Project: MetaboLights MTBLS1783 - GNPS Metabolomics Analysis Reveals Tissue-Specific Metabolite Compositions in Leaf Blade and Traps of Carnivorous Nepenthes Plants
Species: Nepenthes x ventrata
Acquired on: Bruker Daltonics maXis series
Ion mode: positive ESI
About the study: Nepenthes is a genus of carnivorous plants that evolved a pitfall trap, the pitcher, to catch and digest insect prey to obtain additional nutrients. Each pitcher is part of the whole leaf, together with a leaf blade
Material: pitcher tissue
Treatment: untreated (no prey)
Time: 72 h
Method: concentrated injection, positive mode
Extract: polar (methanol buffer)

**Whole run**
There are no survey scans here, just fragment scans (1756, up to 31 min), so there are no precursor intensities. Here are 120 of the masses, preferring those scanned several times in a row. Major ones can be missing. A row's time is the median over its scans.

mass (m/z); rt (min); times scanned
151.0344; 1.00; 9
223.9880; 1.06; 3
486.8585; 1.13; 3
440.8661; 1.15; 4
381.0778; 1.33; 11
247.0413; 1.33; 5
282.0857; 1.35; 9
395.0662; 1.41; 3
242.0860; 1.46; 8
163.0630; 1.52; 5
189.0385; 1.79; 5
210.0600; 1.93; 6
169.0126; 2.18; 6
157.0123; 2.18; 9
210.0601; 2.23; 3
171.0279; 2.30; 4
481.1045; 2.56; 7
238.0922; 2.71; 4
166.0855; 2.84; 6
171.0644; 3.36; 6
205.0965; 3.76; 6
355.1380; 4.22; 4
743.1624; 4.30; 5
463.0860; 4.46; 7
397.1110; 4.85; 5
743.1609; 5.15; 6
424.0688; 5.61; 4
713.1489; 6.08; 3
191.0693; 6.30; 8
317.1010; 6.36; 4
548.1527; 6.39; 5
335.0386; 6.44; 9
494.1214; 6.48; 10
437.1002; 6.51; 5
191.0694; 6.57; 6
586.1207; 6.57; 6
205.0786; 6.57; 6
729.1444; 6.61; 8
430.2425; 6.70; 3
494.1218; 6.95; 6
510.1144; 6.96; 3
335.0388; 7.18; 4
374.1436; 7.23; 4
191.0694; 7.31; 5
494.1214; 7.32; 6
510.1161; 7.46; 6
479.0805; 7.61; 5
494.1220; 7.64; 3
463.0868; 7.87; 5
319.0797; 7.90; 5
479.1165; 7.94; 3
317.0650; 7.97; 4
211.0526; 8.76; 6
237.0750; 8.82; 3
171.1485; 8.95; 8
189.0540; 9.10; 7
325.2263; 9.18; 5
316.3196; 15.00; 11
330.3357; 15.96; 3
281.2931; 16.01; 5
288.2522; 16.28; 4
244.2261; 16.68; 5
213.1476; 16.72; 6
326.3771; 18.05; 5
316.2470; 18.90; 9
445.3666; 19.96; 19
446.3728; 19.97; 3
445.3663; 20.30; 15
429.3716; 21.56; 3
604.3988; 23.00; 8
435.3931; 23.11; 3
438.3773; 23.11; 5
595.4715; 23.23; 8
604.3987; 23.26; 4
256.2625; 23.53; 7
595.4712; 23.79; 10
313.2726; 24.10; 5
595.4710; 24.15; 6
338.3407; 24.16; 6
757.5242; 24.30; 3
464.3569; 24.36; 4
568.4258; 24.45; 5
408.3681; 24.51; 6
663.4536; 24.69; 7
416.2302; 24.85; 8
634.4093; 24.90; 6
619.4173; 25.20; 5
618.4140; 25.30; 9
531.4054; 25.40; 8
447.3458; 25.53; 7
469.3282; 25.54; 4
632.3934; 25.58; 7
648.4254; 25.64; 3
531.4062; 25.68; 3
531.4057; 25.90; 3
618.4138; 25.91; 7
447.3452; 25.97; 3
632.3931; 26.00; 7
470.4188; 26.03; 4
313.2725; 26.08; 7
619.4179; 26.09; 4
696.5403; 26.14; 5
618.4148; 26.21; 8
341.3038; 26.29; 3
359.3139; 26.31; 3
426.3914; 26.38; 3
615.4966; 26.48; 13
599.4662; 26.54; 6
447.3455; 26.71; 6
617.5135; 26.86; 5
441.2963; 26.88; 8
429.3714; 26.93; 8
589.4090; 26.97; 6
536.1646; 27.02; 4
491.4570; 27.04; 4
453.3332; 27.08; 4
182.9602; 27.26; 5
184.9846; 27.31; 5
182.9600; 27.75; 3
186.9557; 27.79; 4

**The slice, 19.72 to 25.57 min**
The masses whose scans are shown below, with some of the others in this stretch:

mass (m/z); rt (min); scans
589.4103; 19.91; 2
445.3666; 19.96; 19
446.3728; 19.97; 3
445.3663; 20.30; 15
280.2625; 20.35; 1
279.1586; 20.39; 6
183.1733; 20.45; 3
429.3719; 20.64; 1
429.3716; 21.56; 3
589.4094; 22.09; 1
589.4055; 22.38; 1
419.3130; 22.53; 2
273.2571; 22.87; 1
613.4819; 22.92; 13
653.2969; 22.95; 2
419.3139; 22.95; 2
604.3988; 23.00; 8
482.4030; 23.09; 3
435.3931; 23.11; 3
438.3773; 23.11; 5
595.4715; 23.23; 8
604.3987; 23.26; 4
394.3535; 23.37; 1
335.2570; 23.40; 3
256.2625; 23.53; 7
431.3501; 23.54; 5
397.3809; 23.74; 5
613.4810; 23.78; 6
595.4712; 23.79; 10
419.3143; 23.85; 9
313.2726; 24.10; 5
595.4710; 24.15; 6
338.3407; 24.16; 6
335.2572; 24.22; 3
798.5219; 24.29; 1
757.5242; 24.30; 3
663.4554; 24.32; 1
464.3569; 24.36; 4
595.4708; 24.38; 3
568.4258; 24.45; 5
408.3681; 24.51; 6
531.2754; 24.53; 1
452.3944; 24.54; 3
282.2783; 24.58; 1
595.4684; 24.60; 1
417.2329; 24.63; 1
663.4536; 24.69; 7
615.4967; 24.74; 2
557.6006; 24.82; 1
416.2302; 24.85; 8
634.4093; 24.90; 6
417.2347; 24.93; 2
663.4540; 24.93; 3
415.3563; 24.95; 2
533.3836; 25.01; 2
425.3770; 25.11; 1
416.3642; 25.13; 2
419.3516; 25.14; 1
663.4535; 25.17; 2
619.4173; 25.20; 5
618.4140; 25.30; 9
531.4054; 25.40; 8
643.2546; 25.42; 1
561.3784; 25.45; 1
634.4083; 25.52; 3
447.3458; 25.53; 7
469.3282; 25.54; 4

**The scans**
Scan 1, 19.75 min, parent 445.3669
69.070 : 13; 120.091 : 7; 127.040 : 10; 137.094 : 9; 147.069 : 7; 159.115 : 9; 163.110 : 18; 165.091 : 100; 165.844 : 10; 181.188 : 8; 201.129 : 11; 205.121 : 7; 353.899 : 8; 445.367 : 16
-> Composition C29H49O3+; not identified further. A better scan would help confirm this.
Peak formulas, by exact mass: 69.070 C5H9+ | 127.040 C6H7O3+ | 165.091 C10H13O2+ | 205.121 C13H17O2+ | 445.367 C29H49O3+ precursor

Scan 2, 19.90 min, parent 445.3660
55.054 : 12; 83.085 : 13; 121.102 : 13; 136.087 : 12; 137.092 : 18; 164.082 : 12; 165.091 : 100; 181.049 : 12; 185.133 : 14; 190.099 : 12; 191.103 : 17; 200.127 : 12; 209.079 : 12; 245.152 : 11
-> C29H49O3+; most likely C29H48O3 as [M+H]+. No structure assigned.

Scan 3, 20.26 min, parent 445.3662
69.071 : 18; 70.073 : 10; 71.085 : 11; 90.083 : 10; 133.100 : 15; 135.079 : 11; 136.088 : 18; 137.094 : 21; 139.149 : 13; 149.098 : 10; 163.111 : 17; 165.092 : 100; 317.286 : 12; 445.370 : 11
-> Tentative composition C29H49O3+.

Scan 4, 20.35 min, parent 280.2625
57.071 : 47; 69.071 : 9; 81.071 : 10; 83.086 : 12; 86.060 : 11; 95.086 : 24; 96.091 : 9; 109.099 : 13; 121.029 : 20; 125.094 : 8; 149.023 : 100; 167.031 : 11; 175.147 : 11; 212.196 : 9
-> C18H34NO+; most likely C18H33NO as [M+H]+. No structure assigned. Much of the strong signal is not assigned to this ion.

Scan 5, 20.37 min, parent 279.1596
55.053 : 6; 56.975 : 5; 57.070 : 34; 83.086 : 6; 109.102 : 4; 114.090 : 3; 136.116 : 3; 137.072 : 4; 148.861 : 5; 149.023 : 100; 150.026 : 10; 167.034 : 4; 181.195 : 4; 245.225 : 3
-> By mass alone: 83.086 C6H11+, 57.070 C4H9+.

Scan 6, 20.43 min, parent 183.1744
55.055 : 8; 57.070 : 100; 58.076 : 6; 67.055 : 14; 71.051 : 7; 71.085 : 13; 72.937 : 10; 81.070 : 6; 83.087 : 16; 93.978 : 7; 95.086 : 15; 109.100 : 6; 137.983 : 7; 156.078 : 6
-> C12H23O+; most likely C12H22O as [M+H]+. No structure assigned. A better scan would help confirm this.
Peak formulas, by exact mass: 55.055 C4H7+ | 57.070 C4H9+ | 67.055 C5H7+ | 71.085 C5H11+ | 81.070 C6H9+ | 95.086 C7H11+ (loss of C5H12O) | 109.100 C8H13+ (loss of C4H10O)
Candidates, with the chance of each: Dodecanoic acid, CCCCCCCCCCCC(=O)O as [M+H-H2O]+ 18% | Ethyl decanoate, CCCCCCCCCC(=O)OCC as [M+H-H2O]+ 4% | 5-tert-butyl-2-methyl-5-propyl-2H-furan, CCCC1(C(C)(C)C)C=CC(C)O1 as [M+H]+ 4% | something else 74%

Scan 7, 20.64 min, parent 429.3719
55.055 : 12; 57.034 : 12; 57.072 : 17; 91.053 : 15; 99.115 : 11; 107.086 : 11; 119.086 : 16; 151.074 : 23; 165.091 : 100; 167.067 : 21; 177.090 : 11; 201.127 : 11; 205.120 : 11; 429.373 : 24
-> Candidate ion formulas, none certain: C29H49O2+, score 0.16. By mass alone: 107.086 C8H11+.

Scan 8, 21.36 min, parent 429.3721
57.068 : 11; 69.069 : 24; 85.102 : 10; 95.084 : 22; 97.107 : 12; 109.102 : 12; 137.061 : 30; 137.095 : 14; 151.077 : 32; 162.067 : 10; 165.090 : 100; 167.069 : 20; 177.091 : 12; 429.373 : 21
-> Composition C29H49O2+; not identified further. A better scan would help confirm this.
Peak formulas, by exact mass: 69.069 C5H9+ | 85.102 C6H13+ | 137.095 C9H13O+ | 162.067 C10H10O2+• | 165.090 C10H13O2+ | 177.091 C11H13O2+ | 429.373 C29H49O2+ precursor

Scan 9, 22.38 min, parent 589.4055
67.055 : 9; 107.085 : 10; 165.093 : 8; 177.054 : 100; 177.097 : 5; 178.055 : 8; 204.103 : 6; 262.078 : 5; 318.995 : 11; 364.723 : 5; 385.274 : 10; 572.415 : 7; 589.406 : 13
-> Tentative composition C35H57O7+. A better scan would help confirm this.
Peak formulas, by exact mass: 107.085 C8H11+ | 177.054 C10H9O3+ | 385.274 C25H37O3+ | 589.406 C35H57O7+ precursor
Candidates for C35H56O7 [M+H]+, with the chance of each: COc1cc(C=CC(=O)OCC2COC(=O)CCCCCCCCCCCCCCCCCCCCCO2)ccc1O 25% | something else 75%

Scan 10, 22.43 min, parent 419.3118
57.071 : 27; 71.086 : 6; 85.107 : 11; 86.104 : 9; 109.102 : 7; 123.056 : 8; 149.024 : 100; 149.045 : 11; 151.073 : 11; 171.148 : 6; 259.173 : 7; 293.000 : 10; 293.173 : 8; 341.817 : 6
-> Tentative composition C24H44NaO4+. A better scan would help confirm this.

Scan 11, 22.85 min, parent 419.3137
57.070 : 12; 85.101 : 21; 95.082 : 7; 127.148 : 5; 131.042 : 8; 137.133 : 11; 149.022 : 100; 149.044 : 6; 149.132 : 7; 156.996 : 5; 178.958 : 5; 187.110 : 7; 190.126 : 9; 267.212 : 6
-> C26H43O4+; most likely C26H42O4 as [M+H]+. No structure assigned.

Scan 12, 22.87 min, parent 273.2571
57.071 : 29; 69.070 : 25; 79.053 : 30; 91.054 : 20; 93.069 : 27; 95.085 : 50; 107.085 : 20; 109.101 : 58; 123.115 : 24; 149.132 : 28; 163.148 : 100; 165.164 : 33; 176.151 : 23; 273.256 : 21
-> Composition C20H33+; not identified further.
Peak formulas, by exact mass: 57.071 C4H9+ | 69.070 C5H9+ | 79.053 C6H7+ | 91.054 C7H7+ | 93.069 C7H9+ | 95.085 C7H11+ | 107.085 C8H11+ | 109.101 C8H13+ | 149.132 C11H17+ | 163.148 C12H19+ | 165.164 C12H21+ | 273.256 C20H33+ precursor

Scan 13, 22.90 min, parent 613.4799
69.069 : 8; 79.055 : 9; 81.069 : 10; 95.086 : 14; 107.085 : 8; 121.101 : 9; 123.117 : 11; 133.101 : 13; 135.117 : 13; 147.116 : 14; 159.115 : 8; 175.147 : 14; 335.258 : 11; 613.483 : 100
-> Composition C39H65O5+; not identified further.

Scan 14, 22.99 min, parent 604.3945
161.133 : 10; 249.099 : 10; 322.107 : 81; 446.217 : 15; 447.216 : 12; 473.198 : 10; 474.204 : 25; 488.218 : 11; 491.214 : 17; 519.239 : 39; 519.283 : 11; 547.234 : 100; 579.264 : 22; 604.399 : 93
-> By mass alone: 161.133 C12H17+.

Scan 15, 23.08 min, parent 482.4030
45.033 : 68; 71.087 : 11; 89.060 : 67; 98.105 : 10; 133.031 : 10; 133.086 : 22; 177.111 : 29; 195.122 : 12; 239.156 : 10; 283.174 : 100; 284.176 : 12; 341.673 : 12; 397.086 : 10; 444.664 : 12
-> C25H56NO7+; most likely C25H52O7 as [M+NH4]+. No structure assigned. Class: Organooxygen compounds. A better scan would help confirm this.
Peak formulas, by exact mass: 45.033 C2H5O+ | 195.122 C8H19O5+ | 283.174 C12H27O7+
Candidates for C25H52O7 [M+NH4]+, with the chance of each: CCCCCCCCCCCCCOCCOCCOCCOCCOCCOCCO 25% | CCCCCCCCCCCC(C)OCCOCCOCCOCCOCCOCCO (in silico) 5% | something else 70%

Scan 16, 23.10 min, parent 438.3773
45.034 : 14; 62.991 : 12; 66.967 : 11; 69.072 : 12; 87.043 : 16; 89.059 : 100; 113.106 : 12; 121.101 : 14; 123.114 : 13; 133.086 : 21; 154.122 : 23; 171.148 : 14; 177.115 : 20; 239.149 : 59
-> Tentative composition C23H52NO6+.
Peak formulas, by exact mass: 45.034 C2H5O+ | 87.043 C4H7O2+ | 121.101 C9H13+ | 154.122 C9H16NO+ | 239.149 C10H23O6+

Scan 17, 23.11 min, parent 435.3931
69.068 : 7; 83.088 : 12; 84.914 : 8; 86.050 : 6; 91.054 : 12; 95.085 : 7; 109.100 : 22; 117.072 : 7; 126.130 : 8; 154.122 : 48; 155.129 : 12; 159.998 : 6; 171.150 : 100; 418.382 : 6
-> Tentative composition C27H51N2O2+.
Peak formulas, by exact mass: 91.054 C7H7+ | 95.085 C7H11+ | 109.100 C8H13+ | 154.122 C9H16NO+ | 171.150 C9H19N2O+
Candidates for C27H50N2O2 [M+H]+, with the chance of each: 2-[(3R)-1-[(Z)-octadec-9-enoyl]pyrrolidin-3-yl]pentanamide, CCCCCCCCC=CCCCCCCCC(=O)N1CCC(C(CCC)C(N)=O)C1 11% | something else 89%

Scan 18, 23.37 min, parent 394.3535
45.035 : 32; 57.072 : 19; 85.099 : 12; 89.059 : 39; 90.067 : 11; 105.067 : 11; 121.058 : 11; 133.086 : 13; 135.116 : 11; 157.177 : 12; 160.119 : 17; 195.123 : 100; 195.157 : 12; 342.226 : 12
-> Unknown.

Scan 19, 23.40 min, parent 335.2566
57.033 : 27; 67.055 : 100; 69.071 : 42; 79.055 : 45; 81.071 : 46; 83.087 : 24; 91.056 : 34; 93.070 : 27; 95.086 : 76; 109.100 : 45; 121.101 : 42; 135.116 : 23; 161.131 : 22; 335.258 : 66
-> Composition C21H35O3+; not identified further. A better scan would help confirm this.

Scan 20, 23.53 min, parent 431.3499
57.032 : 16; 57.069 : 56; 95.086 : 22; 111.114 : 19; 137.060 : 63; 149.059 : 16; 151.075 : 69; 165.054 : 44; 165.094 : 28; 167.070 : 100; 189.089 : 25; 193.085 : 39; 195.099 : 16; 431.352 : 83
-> Composition C28H47O3+; not identified further. A better scan would help confirm this.
Peak formulas, by exact mass: 57.069 C4H9+ | 95.086 C7H11+ | 137.060 C8H9O2+ | 149.059 C9H9O2+ | 151.075 C9H11O2+ | 165.054 C9H9O3+ | 167.070 C9H11O3+ | 193.085 C11H13O3+ | 431.352 C28H47O3+ precursor

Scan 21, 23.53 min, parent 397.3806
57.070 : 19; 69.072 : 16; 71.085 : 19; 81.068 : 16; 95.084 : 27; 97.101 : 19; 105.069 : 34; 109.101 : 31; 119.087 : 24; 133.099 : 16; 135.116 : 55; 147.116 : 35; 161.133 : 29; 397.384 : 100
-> Tentative composition C29H49+.

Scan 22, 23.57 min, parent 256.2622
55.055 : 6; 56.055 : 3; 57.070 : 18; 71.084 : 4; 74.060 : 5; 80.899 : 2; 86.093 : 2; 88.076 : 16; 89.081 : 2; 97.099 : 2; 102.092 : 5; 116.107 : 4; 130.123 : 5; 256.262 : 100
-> C16H34NO+; most likely C16H33NO as [M+H]+. No structure assigned.
Peak formulas, by exact mass: 55.055 C4H7+ | 57.070 C4H9+ | 74.060 C3H8NO+ | 88.076 C4H10NO+ | 102.092 C5H12NO+ | 116.107 C6H14NO+ | 130.123 C7H16NO+ | 256.262 C16H34NO+ precursor
Candidates for C16H33NO [M+H]+, with the chance of each: Palmitamide, CCCCCCCCCCCCCCCC(N)=O 26% | something else 74%

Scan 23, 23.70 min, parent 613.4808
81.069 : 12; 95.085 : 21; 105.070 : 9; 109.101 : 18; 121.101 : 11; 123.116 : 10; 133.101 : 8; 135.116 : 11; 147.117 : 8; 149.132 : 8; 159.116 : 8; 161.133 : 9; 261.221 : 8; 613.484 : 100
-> Composition C39H65O5+; not identified further. Class: Glycerolipids.
Peak formulas, by exact mass: 81.069 C6H9+ | 95.085 C7H11+ | 105.070 C8H9+ | 109.101 C8H13+ | 121.101 C9H13+ | 123.116 C9H15+ | 133.101 C10H13+ | 135.116 C10H15+ | 147.117 C11H15+ | 149.132 C11H17+ | 159.116 C12H15+ | 161.133 C12H17+ | 261.221 C18H29O+ | 613.484 C39H65O5+ precursor

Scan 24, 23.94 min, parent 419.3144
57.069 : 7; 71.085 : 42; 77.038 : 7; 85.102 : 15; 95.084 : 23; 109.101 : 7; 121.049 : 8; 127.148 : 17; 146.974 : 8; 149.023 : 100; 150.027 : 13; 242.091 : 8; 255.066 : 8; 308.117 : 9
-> Composition C26H43O4+; not identified further. Class: Benzene and substituted derivatives.
Peak formulas, by exact mass: 57.069 C4H9+ | 71.085 C5H11+ | 77.038 C6H5+ | 109.101 C8H13+ | 121.049 C4H9O4+ | 127.148 C9H19+ | 149.023 C8H5O3+
Candidates for C26H42O4 [M+H]+, with the chance of each: Maxacalcitol, C=C1C(=CC=C2CCCC3(C)C2CCC3C(C)OCCC(C)(C)O)CC(O)CC1O 10% | Diisononyl phthalate, CC(C)CCCCCCOC(=O)c1ccccc1C(=O)OCCCCCCC(C)C 8% | Octyl decyl phthalate, CCCCCCCCCCOC(=O)c1ccccc1C(=O)OCCCCCCCC 4% | something else 78%

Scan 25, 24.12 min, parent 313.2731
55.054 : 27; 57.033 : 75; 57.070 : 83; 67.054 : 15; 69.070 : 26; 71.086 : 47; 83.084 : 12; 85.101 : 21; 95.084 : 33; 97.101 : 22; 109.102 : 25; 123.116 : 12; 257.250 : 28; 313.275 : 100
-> Probably MG 16:0, C19H38O4, as [M+H-H2O]+.
Peak formulas, by exact mass: 55.054 C4H7+ | 57.033 C3H5O+ | 57.070 C4H9+ | 67.054 C5H7+ | 69.070 C5H9+ | 71.086 C5H11+ | 85.101 C6H13+ | 95.084 C7H11+ | 97.101 C7H13+ | 123.116 C9H15+ | 313.275 C19H37O3+ precursor

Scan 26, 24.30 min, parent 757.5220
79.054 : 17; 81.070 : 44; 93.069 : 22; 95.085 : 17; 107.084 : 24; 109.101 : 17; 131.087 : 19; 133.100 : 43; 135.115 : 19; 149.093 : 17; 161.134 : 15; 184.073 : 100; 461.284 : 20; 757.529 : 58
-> By mass alone: 109.101 C8H13+, 95.085 C7H11+, 81.070 C6H9+, 79.054 C6H7+.

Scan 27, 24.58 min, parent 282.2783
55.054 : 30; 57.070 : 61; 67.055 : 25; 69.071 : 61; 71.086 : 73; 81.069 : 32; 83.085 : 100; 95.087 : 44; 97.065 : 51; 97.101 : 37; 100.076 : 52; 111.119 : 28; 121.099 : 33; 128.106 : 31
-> Composition C18H36NO+; not identified further.
Peak formulas, by exact mass: 55.054 C4H7+ | 57.070 C4H9+ | 67.055 C5H7+ | 69.071 C5H9+ | 71.086 C5H11+ | 81.069 C6H9+ | 83.085 C6H11+ | 97.065 C6H9O+ | 97.101 C7H13+ | 100.076 C5H10NO+ | 128.106 C7H14NO+

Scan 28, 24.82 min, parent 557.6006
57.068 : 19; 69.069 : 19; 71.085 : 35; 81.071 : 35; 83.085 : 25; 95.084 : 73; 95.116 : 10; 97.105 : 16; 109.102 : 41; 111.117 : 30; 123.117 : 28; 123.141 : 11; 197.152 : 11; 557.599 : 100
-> By mass alone: 123.117 C9H15+, 111.117 C8H15+, 71.085 C5H11+.

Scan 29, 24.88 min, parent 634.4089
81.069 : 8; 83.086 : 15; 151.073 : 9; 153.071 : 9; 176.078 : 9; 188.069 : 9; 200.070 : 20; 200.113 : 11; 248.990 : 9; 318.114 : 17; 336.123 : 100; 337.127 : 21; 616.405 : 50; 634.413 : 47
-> Tentative composition C39H56NO6+. A better scan would help confirm this.
Peak formulas, by exact mass: 81.069 C6H9+ | 83.086 C6H11+ | 200.070 C12H10NO2+ | 336.123 C20H18NO4+ | 634.413 C39H56NO6+ precursor

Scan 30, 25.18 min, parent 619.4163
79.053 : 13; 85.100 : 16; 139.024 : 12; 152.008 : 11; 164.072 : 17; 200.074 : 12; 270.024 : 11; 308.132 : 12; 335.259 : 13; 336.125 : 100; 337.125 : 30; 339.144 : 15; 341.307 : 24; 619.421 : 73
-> Unknown.

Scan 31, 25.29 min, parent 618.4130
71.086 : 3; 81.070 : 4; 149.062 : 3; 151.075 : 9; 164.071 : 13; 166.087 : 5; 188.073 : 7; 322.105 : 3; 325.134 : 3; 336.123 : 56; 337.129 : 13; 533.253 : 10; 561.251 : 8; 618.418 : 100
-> By mass alone: 81.070 C6H9+, 71.086 C5H11+.

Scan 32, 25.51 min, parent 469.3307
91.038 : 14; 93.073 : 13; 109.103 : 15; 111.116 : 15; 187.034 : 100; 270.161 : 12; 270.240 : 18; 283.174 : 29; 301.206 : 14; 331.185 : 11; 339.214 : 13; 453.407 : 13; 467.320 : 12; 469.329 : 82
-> Tentative composition C30H45O4+. A better scan would help confirm this. Much of the strong signal is not assigned to this ion.

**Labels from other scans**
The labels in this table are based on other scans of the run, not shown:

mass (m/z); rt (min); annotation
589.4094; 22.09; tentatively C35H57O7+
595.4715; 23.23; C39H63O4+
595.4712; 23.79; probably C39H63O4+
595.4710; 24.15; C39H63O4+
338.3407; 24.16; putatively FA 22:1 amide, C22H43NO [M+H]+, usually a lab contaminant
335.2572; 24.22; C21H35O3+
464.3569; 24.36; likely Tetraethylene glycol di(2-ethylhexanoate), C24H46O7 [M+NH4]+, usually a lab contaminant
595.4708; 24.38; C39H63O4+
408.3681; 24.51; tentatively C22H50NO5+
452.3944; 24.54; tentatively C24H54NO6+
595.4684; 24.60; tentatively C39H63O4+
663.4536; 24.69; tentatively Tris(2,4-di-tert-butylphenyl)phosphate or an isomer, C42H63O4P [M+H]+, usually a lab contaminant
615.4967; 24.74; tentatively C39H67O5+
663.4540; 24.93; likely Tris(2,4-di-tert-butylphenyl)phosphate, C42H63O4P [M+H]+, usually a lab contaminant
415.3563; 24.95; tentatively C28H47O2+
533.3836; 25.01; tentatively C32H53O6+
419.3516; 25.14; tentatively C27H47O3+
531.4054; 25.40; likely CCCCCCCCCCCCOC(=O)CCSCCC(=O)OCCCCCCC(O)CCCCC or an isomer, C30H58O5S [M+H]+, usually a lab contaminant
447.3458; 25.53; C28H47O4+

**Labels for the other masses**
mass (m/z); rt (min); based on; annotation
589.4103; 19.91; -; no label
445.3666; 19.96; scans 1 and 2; probably C29H48O3 [M+H]+
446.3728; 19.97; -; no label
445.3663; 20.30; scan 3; tentatively C29H49O3+
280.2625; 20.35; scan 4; probably C18H33NO [M+H]+ (the spectrum may be mixed)
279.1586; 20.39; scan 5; no label
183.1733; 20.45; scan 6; probably C12H22O [M+H]+
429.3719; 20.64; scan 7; no label
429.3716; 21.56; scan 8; probably C29H49O2+
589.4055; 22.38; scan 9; tentatively C35H57O7+
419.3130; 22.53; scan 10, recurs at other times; tentatively C24H44NaO4+ (perhaps background, or a peak's tail)
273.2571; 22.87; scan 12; C20H33+
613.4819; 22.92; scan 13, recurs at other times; probably C39H65O5+ (perhaps background, or a peak's tail)
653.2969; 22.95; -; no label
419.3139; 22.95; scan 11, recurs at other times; probably C26H42O4 [M+H]+ (perhaps background, or a peak's tail)
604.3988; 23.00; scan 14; no label
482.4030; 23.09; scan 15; probably C25H52O7 [M+NH4]+
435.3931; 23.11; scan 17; tentatively C27H51N2O2+
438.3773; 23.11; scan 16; tentatively C23H52NO6+
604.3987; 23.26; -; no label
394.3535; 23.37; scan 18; no label
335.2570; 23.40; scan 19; probably C21H35O3+
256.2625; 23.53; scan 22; probably C16H33NO [M+H]+
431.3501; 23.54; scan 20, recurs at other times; probably C28H47O3+ (perhaps background, or a peak's tail)
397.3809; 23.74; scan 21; tentatively C29H49+
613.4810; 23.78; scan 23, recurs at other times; C39H65O5+ (perhaps background, or a peak's tail)
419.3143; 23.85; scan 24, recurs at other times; C26H43O4+ (perhaps background, or a peak's tail)
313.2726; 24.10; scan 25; likely MG 16:0, C19H38O4 [M+H-H2O]+
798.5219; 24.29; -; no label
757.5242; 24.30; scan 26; no label
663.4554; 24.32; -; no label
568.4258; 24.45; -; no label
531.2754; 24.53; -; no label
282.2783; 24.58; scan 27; C18H36NO+
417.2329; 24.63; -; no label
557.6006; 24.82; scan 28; no label
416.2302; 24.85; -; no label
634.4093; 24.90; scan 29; tentatively C39H56NO6+
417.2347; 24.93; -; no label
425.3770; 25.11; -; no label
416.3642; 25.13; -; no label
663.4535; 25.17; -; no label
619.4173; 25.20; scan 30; no label
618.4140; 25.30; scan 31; no label
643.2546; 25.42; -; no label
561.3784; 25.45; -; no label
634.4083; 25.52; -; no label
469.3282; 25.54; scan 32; tentatively C30H45O4+ (the spectrum may be mixed)